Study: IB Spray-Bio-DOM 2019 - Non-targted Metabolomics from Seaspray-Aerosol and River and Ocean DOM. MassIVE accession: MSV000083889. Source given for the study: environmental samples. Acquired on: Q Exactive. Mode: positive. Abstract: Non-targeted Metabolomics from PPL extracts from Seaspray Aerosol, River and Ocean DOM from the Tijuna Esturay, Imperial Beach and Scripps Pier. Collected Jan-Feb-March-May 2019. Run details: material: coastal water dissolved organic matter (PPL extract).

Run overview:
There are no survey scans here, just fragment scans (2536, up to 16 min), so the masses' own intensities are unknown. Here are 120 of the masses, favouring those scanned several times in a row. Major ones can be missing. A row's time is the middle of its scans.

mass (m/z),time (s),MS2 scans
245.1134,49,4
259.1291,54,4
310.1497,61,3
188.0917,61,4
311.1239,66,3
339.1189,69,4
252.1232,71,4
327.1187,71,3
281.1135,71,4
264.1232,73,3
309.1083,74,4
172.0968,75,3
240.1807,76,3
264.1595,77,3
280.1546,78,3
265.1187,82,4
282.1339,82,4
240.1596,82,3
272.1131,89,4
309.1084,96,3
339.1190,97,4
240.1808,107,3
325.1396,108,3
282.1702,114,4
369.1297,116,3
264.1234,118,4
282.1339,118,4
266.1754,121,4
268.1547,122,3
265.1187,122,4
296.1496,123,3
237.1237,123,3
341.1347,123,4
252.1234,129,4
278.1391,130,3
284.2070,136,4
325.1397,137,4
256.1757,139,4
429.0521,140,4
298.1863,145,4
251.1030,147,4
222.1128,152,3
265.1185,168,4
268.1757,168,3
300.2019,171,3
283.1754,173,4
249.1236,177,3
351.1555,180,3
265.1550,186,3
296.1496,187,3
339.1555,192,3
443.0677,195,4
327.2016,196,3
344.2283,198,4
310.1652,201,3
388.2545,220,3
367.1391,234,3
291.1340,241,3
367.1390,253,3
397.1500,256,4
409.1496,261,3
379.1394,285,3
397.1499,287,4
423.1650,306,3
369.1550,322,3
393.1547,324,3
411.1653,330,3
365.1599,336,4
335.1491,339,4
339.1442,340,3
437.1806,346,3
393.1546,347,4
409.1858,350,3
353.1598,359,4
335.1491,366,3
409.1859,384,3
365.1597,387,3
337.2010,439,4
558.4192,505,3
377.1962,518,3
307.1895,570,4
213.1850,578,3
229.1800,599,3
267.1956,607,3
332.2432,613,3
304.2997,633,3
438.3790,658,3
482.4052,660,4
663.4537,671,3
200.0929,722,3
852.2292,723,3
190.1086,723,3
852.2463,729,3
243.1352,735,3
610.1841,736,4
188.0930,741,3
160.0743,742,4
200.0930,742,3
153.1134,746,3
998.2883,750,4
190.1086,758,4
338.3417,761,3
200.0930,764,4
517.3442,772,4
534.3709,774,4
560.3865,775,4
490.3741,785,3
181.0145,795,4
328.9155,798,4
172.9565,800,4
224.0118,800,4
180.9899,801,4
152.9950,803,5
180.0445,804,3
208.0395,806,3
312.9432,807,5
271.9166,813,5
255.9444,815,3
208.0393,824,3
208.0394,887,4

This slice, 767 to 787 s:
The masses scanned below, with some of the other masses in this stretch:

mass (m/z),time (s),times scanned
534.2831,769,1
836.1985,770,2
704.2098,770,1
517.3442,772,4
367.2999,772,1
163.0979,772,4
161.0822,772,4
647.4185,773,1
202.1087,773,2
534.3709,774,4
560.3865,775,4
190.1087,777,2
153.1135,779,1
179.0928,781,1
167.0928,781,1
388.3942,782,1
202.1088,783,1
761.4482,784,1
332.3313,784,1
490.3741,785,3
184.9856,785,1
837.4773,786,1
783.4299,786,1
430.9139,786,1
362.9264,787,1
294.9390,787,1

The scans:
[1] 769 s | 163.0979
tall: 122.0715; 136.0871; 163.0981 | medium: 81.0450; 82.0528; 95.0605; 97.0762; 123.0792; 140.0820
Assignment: Assigned product ions: 136.0871 C7H10N3+, 122.0715 C6H8N3+, 81.0450 C4H5N2+. Ion formula C8H11N4+; adduct and structure open.

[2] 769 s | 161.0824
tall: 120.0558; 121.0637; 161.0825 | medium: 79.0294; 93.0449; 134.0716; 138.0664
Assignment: Fragment formulas: 120.0558 C6H6N3+, 93.0449 C5H5N2+. Ion formula C8H9N4+; adduct and structure open.

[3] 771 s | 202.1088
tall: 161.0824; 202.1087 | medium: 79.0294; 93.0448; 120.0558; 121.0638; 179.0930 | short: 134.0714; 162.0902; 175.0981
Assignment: Ion formula C10H12N5+; adduct and structure open.

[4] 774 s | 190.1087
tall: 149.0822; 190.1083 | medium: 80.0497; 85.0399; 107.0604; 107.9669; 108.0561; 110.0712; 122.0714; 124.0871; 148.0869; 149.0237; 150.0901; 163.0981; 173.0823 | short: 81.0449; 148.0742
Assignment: Fragments: 149.0822 C7H9N4+, 108.0561 C5H6N3+. Ion formula C9H12N5+; adduct and structure open.

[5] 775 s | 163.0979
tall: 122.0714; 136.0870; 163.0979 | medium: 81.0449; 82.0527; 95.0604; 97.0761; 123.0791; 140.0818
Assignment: Ion formula C8H11N4+; adduct and structure open.

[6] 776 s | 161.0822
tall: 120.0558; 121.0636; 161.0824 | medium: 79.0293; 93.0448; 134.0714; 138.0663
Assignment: Assigned product ions: 120.0558 C6H6N3+, 93.0448 C5H5N2+. Ion formula C8H9N4+; adduct and structure open.

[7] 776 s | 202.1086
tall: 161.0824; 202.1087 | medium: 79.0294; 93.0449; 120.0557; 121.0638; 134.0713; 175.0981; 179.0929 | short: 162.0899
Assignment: Peaks explained: 161.0824 C8H9N4+, 120.0557 C6H6N3+, 93.0449 C5H5N2+, 79.0294 C4H3N2+. Ion formula C10H12N5+; adduct and structure open.

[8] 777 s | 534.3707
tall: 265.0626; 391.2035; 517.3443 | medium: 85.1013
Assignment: Mass differences fit NH3 to 517.3443. Ion formula probably C31H53NO4P+.

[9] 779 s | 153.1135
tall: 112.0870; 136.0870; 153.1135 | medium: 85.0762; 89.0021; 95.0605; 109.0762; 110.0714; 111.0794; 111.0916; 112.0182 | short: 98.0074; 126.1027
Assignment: Ion formula C7H13N4+; adduct and structure open.

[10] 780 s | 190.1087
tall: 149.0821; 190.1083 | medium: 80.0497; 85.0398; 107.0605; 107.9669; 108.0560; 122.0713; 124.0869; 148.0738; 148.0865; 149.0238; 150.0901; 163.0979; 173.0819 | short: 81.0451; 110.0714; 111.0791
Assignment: Fragment formulas: 149.0821 C7H9N4+, 108.0560 C5H6N3+, 80.0497 C5H6N+. Ion formula C9H12N5+; adduct and structure open.

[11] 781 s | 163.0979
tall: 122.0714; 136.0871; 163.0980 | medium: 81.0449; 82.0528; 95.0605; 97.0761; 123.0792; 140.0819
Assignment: Ion formula C8H11N4+; adduct and structure open.

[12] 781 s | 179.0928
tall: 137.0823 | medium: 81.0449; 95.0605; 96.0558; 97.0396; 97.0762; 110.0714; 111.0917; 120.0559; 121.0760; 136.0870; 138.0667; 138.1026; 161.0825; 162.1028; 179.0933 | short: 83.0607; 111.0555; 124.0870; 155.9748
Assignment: Ion formula C8H11N4O+; adduct and structure open.

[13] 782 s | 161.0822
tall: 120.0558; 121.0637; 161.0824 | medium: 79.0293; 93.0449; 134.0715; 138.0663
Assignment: Fragment formulas: 134.0715 C7H8N3+, 120.0558 C6H6N3+, 93.0449 C5H5N2+, 79.0293 C4H3N2+. Ion formula C8H9N4+; adduct and structure open.

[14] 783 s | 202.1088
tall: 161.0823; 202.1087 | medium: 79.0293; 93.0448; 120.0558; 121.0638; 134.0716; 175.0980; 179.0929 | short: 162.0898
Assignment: Ion formula C10H12N5+; adduct and structure open.

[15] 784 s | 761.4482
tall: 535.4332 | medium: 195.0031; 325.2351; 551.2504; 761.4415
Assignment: Probably SQDG 28:0, C37H70O12S, as [M+Na]+.

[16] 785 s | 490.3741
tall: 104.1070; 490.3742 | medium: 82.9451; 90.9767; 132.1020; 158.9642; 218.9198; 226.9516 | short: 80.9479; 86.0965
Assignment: Likely LDGCC 16:0, CCCCCCCCCCCCCCCC(=O)OCC(O)COC(OCC[N+](C)(C)C)C(=O)[O-] or a close isomer (C26H51NO7, [M+H]+).
Ranked candidates for C26H51NO7 [M+H]+: LDGCC 16:0, CCCCCCCCCCCCCCCC(=O)OCC(O)COC(OCC[N+](C)(C)C)C(=O)[O-] (49%); something else (51%)

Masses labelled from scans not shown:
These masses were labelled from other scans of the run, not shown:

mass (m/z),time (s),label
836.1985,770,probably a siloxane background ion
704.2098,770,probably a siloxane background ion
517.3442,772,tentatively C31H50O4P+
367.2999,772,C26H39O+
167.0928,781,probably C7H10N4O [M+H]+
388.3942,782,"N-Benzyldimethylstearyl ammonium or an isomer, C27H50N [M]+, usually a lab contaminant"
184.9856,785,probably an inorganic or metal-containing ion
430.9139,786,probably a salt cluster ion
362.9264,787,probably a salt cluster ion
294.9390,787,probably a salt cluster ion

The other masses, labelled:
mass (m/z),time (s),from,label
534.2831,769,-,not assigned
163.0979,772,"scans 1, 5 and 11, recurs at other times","C8H11N4+ (perhaps background, or a peak's tail)"
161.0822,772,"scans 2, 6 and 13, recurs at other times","C8H9N4+ (perhaps background, or a peak's tail)"
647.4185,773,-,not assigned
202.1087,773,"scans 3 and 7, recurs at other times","C10H12N5+ (perhaps background, or a peak's tail)"
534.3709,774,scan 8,tentatively C31H53NO4P+
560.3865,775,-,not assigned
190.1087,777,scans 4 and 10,C9H12N5+
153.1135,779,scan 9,C7H13N4+
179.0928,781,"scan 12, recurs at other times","C8H11N4O+ (perhaps background, or a peak's tail)"
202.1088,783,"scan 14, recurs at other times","C10H12N5+ (perhaps background, or a peak's tail)"
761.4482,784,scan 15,"likely SQDG 28:0, C37H70O12S [M+Na]+"
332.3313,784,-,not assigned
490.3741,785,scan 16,"likely LDGCC 16:0 or an isomer, C26H51NO7 [M+H]+"
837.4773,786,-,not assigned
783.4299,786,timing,probably [M+2Na-H]+ of the molecule that gives 761.4482 (likely SQDG 28:0)

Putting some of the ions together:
- At 784 s, 2 masses probably come from one molecule, likely SQDG 28:0 (C37H70O12S): 761.4482 [M+Na]+ and 783.4299 [M+2Na-H]+.